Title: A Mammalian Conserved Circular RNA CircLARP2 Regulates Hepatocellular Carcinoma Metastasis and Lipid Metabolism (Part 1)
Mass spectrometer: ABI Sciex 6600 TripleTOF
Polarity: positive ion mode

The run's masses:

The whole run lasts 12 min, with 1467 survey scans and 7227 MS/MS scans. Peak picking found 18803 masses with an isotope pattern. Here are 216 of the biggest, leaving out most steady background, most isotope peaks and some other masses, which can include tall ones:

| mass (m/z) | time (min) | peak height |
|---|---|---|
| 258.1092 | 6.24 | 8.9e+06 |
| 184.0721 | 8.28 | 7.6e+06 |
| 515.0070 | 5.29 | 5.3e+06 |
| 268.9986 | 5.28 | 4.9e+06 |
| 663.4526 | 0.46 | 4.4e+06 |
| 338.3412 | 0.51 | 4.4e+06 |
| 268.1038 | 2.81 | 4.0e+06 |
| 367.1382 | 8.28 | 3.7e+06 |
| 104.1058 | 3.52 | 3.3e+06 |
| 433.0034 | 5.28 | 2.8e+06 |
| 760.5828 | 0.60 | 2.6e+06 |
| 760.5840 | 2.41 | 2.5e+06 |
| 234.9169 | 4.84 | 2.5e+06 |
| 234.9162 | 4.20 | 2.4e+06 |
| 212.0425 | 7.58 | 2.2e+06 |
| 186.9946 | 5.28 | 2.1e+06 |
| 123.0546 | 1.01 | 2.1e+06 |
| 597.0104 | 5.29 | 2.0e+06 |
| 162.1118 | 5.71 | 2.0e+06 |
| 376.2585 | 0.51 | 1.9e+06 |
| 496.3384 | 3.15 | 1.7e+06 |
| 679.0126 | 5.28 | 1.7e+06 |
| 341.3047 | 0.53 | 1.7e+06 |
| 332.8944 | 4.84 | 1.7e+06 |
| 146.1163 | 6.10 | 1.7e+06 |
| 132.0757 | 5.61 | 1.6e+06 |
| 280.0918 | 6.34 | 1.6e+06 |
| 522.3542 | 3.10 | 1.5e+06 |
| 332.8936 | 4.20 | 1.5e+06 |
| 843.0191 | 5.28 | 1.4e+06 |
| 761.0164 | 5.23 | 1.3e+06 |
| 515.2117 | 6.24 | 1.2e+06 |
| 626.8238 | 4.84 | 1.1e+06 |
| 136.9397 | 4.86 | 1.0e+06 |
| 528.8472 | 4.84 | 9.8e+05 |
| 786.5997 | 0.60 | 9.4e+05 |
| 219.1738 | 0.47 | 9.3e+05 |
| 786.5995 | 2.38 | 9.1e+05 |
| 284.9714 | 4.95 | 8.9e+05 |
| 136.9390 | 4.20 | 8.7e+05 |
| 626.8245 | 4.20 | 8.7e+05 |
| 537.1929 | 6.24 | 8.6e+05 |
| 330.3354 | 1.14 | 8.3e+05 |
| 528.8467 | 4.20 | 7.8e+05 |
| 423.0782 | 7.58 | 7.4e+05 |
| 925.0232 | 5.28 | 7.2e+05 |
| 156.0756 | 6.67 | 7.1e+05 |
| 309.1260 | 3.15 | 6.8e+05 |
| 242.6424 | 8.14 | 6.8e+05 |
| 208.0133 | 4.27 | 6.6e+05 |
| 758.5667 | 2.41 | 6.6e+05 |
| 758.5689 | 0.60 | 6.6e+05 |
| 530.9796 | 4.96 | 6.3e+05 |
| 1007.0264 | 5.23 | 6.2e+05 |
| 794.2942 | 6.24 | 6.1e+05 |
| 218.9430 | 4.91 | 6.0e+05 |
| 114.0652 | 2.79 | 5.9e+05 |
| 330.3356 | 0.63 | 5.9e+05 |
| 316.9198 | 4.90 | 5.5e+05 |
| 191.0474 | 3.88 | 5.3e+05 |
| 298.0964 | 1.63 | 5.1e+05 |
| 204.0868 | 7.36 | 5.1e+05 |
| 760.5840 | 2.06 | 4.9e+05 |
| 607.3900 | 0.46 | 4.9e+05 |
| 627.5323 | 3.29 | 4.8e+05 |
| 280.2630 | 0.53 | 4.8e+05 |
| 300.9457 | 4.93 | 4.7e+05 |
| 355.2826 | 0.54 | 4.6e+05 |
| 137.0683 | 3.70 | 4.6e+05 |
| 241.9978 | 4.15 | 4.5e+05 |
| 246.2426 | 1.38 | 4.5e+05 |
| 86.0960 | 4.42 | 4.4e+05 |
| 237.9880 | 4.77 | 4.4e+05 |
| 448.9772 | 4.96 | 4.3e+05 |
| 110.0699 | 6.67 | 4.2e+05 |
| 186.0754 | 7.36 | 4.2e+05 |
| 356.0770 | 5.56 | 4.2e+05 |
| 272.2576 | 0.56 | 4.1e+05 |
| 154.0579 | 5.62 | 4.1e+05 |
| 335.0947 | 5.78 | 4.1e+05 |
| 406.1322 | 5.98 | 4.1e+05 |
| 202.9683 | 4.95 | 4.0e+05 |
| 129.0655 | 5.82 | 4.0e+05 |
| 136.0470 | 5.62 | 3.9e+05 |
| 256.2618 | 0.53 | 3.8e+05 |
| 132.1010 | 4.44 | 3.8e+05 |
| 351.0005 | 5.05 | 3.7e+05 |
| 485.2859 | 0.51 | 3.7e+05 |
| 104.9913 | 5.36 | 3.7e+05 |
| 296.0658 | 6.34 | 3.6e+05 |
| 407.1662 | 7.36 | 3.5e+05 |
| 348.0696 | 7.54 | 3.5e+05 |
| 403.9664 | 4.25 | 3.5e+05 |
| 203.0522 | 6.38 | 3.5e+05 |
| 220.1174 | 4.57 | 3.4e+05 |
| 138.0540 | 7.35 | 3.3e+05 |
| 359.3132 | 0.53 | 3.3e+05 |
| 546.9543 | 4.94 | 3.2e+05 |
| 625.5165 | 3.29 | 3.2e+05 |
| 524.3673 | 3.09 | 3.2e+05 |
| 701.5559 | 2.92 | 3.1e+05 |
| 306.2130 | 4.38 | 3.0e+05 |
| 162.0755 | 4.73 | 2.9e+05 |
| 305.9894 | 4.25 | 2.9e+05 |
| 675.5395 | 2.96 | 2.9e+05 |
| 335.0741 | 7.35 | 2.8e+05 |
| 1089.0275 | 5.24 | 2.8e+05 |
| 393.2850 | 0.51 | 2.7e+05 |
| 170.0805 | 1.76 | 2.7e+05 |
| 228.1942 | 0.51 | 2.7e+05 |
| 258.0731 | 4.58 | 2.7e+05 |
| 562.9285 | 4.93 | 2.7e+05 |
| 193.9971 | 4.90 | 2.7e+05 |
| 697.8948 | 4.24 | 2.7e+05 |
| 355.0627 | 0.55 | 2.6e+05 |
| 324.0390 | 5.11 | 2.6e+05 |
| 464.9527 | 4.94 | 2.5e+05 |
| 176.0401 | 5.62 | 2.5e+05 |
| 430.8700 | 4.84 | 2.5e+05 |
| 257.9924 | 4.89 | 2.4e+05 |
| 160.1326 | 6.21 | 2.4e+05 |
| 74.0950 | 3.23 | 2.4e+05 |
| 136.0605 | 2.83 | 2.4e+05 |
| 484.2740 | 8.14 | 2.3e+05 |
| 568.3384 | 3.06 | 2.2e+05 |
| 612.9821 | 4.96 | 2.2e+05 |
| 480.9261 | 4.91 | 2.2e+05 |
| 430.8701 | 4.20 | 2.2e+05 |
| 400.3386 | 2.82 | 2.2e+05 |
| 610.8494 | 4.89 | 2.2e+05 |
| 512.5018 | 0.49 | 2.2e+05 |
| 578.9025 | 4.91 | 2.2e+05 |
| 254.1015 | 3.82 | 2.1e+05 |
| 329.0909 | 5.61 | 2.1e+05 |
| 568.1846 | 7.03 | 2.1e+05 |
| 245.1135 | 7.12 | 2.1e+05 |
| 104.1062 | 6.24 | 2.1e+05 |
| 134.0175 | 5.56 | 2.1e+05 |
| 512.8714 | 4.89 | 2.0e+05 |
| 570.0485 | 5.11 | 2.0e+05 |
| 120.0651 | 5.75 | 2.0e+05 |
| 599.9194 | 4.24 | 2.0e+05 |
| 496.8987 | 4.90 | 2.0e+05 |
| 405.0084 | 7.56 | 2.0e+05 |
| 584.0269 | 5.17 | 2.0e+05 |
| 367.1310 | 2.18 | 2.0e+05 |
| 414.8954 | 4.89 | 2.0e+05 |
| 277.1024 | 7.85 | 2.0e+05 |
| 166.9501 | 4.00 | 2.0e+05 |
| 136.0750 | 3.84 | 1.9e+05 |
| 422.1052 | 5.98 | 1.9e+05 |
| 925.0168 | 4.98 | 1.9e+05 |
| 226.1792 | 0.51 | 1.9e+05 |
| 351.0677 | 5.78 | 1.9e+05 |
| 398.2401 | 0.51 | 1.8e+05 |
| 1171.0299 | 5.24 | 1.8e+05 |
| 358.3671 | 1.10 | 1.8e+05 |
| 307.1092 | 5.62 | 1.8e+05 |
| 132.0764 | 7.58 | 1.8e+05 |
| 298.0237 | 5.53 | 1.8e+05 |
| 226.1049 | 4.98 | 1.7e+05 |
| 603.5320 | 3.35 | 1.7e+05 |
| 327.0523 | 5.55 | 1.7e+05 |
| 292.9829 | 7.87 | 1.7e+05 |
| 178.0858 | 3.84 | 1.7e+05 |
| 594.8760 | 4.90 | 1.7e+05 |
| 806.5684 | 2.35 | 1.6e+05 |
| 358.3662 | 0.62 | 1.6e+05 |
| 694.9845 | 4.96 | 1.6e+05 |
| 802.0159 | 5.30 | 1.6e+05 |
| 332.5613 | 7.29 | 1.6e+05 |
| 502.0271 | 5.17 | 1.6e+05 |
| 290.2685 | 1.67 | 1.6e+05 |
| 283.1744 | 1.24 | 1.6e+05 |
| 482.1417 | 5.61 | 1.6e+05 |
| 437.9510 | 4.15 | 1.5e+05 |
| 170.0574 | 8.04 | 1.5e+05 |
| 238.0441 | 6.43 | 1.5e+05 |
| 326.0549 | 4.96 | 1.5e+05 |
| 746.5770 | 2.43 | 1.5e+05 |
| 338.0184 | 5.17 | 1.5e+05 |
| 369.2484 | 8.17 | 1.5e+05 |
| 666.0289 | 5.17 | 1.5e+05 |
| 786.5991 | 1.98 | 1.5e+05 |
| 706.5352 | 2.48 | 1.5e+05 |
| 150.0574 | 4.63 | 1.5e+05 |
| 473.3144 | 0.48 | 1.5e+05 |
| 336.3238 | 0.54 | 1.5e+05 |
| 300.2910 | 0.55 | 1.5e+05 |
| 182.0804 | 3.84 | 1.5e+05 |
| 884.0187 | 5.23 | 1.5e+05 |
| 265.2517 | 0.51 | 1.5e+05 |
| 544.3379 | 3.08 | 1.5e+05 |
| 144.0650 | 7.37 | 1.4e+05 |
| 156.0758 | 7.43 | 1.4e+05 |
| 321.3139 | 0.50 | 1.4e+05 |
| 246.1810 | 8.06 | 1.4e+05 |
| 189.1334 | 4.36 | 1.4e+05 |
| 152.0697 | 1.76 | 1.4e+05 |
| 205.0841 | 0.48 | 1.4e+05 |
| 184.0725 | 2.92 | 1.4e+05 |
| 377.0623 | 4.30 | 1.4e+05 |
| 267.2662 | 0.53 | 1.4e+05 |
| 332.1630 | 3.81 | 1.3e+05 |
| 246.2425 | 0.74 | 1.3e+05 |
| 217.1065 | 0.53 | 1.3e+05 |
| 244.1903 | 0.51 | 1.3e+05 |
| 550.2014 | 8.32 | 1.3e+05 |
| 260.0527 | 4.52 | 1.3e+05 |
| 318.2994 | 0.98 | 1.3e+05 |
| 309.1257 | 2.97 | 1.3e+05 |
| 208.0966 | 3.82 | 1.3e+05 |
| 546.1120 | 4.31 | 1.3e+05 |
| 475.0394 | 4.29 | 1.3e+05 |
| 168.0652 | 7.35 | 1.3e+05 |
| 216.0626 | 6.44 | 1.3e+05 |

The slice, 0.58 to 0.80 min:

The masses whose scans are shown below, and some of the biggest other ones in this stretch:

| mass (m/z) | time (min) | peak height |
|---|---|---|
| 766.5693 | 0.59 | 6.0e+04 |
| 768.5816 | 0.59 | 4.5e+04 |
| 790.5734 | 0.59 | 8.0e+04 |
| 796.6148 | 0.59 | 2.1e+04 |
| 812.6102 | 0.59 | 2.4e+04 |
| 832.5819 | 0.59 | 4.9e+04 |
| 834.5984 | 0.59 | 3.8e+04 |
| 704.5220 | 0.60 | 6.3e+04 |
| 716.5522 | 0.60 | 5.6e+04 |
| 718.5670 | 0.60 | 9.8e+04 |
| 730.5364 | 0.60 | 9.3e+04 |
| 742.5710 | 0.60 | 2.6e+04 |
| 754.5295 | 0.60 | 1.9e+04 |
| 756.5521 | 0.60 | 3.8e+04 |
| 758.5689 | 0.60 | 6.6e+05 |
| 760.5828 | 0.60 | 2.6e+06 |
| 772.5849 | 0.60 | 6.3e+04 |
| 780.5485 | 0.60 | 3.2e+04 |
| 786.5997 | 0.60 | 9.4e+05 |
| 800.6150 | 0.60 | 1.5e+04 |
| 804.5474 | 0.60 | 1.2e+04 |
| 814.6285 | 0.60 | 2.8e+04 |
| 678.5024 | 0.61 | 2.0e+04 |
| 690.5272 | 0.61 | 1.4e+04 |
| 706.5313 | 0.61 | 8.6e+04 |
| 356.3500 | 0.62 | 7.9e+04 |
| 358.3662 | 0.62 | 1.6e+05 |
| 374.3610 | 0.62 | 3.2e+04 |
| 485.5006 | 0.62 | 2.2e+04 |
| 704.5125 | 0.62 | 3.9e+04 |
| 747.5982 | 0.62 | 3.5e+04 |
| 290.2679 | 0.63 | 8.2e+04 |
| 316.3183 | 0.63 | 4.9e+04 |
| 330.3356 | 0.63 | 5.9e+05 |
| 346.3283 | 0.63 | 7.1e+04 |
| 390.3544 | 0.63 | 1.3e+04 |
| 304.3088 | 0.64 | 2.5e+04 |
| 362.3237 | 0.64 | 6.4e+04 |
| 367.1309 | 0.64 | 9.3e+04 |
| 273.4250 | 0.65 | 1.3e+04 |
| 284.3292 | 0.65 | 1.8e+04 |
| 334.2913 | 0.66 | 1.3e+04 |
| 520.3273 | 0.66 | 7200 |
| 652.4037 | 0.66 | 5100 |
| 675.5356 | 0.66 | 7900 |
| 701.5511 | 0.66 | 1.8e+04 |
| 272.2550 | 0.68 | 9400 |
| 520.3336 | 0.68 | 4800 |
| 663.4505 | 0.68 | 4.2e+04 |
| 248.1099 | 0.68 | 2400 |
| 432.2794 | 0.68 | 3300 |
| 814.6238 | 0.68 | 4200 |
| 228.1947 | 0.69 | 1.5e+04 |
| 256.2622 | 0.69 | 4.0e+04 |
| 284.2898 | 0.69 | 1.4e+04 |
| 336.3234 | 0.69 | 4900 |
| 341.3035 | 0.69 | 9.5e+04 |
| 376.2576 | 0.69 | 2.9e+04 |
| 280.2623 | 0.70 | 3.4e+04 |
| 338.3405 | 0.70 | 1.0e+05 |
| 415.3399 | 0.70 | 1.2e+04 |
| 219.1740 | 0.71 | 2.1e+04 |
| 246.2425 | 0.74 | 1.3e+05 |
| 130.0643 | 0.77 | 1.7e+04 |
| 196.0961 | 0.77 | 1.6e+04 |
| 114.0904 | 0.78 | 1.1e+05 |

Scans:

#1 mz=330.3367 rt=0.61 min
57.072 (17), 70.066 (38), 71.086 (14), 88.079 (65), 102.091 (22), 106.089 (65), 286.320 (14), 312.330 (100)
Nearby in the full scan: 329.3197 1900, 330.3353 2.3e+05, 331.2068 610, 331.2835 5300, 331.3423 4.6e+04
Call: Ion formula probably C20H44NO2+. This spectrum alone may not be enough to confirm it.

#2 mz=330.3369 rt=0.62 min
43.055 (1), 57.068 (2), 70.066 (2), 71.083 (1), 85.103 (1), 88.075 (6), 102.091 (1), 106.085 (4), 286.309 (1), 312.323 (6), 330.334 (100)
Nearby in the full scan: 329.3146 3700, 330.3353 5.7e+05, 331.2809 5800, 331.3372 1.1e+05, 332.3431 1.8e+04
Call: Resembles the [M+H]+ spectrum of Lauryldiethanolamine (CCCCCCCCCCCCN(CCO)CCO, m/z 274.2741); the precursor differs by +C4H8. Formula C20H43NO2, [M+H]+. Probably C4H8 more (longer chain); the site is not known. The link is tentative.
Fragment ions: 330.334 C20H44NO2+ precursor; 286.309 C18H40NO+ loss of C2H4O; 106.085 C4H12NO2+; 102.091 C5H12NO+; 88.075 C4H10NO+; 70.066 C4H8N+; 57.068 C4H9+

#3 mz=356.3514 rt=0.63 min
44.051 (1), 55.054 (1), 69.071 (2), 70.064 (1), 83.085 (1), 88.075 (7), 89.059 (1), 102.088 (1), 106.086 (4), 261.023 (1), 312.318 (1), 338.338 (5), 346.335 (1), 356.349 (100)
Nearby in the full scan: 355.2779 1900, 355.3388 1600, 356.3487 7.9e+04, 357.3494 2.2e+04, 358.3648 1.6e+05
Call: Tentatively n-oleyldiethanolamine, CCCCCCCCC=CCCCCCCCCN(CCO)CCO or a related isomer (C22H45NO2, [M+H]+).
Fragment ions: 356.349 C22H46NO2+ precursor; 106.086 C4H12NO2+; 88.075 C4H10NO+; 83.085 C6H11+; 70.064 C4H8N+; 69.071 C5H9+; 55.054 C4H7+

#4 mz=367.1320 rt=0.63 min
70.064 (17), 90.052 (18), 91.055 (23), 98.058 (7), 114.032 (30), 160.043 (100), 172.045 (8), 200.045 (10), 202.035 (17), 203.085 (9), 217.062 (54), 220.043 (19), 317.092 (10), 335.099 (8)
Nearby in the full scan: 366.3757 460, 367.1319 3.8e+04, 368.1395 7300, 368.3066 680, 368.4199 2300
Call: Ion formula probably C17H23N2O5S+.
Fragment ions: 220.043 C11H10NO2S+ loss of C6H13NO3; 217.062 C11H9N2O3+ loss of C6H14O2S; 160.043 C6H10NO2S+; 91.055 C7H7+; 70.064 C4H8N+

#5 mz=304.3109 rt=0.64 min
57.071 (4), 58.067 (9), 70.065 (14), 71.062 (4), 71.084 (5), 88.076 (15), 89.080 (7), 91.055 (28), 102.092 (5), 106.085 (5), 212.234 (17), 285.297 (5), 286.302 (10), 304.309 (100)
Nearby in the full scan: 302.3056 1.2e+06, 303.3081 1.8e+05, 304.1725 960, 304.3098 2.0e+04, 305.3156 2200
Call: Losses from the precursor: H2O to 286.302. Small ions: 102.092 C5H12NO+, 91.055 C7H7+, 88.076 C4H10NO+, 71.084 C5H11+, 70.065 C4H8N+, 57.071 C4H9+. Often a marker: 91.055 (benzyl or tropylium), 70.065 (proline immonium); isomers are possible. No formula scored well. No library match.

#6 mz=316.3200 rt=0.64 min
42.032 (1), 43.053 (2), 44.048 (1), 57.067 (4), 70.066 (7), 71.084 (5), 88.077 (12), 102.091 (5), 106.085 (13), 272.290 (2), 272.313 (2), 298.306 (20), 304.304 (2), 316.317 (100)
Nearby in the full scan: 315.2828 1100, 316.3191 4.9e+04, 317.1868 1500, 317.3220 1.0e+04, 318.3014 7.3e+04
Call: Small ions: 106.085 C4H12NO2+, 71.084 C5H11+, 70.066 C4H8N+, 43.053 C3H7+. Often a marker: 70.066 (proline immonium); isomers are possible. No formula scored well. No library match.

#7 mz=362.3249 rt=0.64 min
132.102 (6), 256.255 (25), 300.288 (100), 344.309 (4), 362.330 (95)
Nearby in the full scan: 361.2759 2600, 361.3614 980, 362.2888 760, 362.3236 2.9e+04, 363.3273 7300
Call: Ranked ion formulas (unconfirmed): C20H44NO4+ 0.53. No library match.

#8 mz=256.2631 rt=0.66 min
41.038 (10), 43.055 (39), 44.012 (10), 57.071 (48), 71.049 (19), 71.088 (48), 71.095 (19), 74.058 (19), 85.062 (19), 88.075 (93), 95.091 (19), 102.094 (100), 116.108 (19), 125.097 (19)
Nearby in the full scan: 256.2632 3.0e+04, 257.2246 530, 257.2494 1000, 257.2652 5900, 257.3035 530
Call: Small ions: 88.075 C4H10NO+, 57.071 C4H9+, 43.055 C3H7+, 41.038 C3H5+. No formula scored well. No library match.

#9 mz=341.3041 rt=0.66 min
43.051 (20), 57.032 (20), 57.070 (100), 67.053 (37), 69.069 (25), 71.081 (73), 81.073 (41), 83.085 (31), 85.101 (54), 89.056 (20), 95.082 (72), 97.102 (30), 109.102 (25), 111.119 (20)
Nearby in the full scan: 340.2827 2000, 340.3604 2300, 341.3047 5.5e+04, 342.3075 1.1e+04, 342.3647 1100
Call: Small ions: 109.102 C8H13+, 97.102 C7H13+, 85.101 C6H13+, 83.085 C6H11+, 69.069 C5H9+, 57.070 C4H9+, 57.032 C3H5O+. No formula scored well. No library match.

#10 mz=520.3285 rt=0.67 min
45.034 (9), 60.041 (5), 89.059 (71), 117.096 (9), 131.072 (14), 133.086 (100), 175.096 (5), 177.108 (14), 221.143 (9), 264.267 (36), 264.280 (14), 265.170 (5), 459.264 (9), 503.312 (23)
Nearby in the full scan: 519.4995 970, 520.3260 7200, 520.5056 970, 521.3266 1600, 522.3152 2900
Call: Composition C22H50NO12+; not identified further. Class: Organooxygen compounds.
Fragment ions: 264.267 C18H34N+; 175.096 C8H15O4+; 133.086 C6H13O3+; 89.059 C4H9O2+; 45.034 C2H5O+

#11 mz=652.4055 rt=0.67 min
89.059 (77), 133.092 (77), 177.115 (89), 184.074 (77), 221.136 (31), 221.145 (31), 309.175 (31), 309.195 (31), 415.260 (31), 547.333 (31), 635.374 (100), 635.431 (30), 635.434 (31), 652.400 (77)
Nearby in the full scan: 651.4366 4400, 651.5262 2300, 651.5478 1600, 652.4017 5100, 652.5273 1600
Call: Small ions: 89.059 C4H9O2+. Often a marker: 89.059 (polyethylene glycol unit); isomers are possible. No formula scored well. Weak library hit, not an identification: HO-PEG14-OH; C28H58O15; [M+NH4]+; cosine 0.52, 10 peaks.

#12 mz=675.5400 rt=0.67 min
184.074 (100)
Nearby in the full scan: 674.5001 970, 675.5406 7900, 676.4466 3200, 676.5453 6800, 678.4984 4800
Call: [M+H]+ of SM 32:1;O2, C37H75N2O6P (rule-based lipid annotation).

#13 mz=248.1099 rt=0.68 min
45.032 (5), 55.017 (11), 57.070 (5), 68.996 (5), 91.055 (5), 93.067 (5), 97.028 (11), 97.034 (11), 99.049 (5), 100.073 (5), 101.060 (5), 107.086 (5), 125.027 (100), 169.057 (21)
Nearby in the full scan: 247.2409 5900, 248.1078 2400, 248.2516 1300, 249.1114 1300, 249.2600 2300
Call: Small ions: 107.086 C8H11+, 91.055 C7H7+, 57.070 C4H9+, 55.017 C3H3O+, 45.032 C2H5O+. No formula scored well. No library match.

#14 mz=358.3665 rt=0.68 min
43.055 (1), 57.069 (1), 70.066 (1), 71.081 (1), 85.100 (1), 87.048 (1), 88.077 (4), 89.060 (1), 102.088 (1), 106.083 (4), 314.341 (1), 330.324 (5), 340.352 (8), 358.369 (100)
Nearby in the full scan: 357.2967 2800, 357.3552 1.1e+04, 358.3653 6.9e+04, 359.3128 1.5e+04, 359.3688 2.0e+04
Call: Ion formula probably C22H48NO2+. A better scan would help confirm this.

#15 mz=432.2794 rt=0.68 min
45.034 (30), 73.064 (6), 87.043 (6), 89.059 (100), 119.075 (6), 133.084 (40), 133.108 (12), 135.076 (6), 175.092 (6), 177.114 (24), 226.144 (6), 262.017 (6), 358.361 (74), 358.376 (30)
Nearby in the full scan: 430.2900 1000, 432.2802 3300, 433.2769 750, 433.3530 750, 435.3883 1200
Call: Composition C18H42NO10+; not identified further. Class: Organooxygen compounds. A better scan would help confirm this.
Fragment ions: 226.144 C12H20NO3+; 89.059 C4H9O2+; 73.064 C4H9O+; 45.034 C2H5O+

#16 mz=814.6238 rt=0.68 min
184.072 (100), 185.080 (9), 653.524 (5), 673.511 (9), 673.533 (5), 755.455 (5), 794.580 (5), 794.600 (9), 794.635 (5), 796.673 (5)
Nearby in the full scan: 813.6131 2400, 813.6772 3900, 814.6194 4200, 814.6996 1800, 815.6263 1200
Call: Ion C46H89NO8P+, likely [M+H]+ of C46H88NO8P; structure open. Class: Glycerophospholipids. A better scan would help confirm this.
Fragment ions: 673.511 C38H74O7P+ loss of C8H15NO; 653.524 C39H74O5P+ loss of C7H15NO3; 185.080 C9H13O4+; 184.072 C5H15NO4P+

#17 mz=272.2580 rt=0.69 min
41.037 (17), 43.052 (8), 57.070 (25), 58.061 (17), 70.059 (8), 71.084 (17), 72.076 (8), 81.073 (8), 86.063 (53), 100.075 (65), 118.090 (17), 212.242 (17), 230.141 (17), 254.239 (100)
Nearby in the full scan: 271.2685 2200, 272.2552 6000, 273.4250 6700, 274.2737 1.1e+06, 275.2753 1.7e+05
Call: Composition C16H34NO2+; not identified further.

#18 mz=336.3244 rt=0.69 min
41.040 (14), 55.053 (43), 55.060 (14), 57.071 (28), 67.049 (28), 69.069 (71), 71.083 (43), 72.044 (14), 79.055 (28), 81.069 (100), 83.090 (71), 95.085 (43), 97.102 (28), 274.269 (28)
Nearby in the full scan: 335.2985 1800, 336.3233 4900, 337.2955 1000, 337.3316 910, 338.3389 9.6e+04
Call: Ion formula probably C22H42NO+.

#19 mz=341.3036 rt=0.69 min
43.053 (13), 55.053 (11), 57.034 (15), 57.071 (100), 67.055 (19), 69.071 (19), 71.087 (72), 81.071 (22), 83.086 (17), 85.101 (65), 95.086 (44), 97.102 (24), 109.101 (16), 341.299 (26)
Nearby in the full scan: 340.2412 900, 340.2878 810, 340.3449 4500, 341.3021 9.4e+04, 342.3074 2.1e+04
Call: A weak lead: MG 18:0, C21H42O4, [M+H-H2O]+.
Fragment ions: 109.101 C8H13+; 97.102 C7H13+; 95.086 C7H11+; 85.101 C6H13+; 83.086 C6H11+; 81.071 C6H9+; 69.071 C5H9+; 67.055 C5H7+; 57.071 C4H9+; 57.034 C3H5O+; 43.053 C3H7+

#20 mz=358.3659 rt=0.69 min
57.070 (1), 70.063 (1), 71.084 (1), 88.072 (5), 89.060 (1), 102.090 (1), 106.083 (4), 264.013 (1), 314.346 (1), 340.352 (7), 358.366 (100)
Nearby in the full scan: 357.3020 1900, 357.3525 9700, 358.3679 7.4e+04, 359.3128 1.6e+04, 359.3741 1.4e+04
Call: Ion formula probably C22H48NO2+. A better scan would help confirm this.

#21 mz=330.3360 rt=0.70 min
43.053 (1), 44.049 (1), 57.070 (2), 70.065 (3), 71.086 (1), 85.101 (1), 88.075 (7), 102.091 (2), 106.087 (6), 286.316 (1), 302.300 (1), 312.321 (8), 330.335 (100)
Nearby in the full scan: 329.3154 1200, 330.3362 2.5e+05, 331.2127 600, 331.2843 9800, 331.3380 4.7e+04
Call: Composition C20H44NO2+; not identified further.
Fragment ions: 330.335 C20H44NO2+ precursor; 85.101 C6H13+; 71.086 C5H11+; 57.070 C4H9+

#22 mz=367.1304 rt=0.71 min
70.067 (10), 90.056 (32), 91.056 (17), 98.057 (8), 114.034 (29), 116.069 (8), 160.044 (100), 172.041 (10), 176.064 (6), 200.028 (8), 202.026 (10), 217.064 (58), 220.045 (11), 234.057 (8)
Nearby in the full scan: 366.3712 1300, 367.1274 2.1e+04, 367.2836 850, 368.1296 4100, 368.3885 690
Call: Ion formula probably C17H23N2O5S+.

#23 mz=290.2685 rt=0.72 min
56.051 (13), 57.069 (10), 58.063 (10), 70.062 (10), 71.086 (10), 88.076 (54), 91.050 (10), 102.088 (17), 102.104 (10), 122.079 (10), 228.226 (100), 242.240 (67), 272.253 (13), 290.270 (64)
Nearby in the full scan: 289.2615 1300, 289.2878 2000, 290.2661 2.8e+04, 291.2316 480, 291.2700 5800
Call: Composition C16H36NO3+; not identified further. A better scan would help confirm this. Much of the strong signal is not assigned to this ion.

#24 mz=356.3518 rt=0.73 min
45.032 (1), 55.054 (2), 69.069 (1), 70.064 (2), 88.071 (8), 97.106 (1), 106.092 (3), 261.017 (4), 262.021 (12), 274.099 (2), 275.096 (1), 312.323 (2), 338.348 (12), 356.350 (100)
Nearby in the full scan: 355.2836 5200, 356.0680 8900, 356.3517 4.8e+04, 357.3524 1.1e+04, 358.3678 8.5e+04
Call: Composition C22H46NO2+; not identified further. A better scan would help confirm this.

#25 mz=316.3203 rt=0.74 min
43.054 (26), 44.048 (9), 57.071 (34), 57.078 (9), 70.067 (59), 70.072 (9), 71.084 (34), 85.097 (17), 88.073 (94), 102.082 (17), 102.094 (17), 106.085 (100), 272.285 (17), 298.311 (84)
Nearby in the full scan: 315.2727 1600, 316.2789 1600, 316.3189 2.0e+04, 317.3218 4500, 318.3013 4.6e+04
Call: Losses from the precursor: H2O to 298.311. Small ions: 106.085 C4H12NO2+, 71.084 C5H11+, 57.071 C4H9+, 43.054 C3H7+. No formula scored well. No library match.

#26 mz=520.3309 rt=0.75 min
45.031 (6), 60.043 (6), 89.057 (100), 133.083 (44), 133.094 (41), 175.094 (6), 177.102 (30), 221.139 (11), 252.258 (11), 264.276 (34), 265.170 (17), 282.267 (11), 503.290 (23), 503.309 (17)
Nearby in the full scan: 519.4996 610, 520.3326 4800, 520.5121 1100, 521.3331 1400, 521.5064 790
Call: Ion formula probably C22H50NO12+. Much of the strong signal is not assigned to this ion.

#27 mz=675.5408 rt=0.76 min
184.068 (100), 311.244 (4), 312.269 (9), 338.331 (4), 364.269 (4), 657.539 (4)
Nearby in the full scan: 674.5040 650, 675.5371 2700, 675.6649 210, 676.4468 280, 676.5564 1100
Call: Composition C37H76N2O6P+; not identified further.

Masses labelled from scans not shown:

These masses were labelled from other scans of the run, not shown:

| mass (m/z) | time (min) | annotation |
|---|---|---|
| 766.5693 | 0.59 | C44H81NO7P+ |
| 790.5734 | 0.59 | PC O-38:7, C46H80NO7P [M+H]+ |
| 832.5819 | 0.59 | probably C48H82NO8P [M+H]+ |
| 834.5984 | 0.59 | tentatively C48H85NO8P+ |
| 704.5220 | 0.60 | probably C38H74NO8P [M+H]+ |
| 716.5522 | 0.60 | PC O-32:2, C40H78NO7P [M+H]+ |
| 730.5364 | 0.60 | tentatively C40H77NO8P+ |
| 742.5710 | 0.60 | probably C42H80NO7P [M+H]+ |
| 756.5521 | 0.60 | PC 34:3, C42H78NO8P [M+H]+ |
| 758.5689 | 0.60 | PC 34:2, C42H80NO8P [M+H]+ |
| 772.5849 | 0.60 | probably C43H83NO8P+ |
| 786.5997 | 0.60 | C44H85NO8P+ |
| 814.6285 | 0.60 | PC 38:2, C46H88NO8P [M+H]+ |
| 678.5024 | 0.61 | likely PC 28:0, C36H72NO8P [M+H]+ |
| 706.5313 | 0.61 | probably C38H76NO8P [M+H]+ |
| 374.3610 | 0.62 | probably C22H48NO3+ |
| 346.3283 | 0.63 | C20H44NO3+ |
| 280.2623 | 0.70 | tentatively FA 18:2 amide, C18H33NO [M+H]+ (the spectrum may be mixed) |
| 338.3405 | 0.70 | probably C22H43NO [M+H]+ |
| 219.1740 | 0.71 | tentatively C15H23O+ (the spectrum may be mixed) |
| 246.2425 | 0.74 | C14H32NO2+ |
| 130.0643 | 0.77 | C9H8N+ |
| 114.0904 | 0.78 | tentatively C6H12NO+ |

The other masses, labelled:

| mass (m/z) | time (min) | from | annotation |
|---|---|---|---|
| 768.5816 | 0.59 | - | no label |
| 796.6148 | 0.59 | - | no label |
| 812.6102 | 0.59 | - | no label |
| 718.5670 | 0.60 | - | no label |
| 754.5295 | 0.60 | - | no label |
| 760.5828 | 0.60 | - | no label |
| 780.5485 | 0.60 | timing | probably [M+Na]+ of the molecule that gives 758.5689 (PC 34:2) |
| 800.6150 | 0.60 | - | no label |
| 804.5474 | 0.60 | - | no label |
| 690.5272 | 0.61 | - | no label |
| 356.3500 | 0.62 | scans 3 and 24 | tentatively n-oleyldiethanolamine or an isomer, C22H45NO2 [M+H]+, usually a lab contaminant |
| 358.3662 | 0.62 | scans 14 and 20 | tentatively C22H48NO2+ |
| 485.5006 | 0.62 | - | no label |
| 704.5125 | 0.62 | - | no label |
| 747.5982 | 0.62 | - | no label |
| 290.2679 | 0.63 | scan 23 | probably C16H36NO3+ (the spectrum may be mixed) |
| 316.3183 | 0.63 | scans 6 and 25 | no label |
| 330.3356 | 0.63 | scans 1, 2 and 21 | probably C20H43NO2 [M+H]+ |
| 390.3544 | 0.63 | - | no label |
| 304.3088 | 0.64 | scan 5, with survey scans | probably an isotope peak of 302.3051 |
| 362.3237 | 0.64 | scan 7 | no label |
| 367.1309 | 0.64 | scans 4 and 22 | tentatively C17H23N2O5S+ |
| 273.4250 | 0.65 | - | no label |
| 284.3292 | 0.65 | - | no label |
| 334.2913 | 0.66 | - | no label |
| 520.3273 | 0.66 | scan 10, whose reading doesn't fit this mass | no label |
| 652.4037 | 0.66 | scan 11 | no label |
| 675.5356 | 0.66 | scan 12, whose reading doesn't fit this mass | no label |
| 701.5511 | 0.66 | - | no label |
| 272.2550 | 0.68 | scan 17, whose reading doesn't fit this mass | no label |
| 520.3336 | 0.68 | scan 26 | tentatively C22H50NO12+ (the spectrum may be mixed) |
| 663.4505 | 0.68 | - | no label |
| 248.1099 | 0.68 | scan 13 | no label |
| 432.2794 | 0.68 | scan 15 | probably C18H42NO10+ |
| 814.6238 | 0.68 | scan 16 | probably C46H88NO8P [M+H]+ |
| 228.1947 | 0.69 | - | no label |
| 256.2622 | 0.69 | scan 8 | no label |
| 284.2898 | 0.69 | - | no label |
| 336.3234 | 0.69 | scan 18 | tentatively C22H42NO+ |
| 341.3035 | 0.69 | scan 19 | tentatively MG 18:0, C21H42O4 [M+H-H2O]+ |
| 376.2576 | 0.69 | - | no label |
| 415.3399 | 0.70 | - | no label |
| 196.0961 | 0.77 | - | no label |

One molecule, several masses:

- At 0.60 min, 2 masses probably come from one molecule, PC 34:2 (C42H80NO8P): 758.5689 [M+H]+ and 780.5485 [M+Na]+.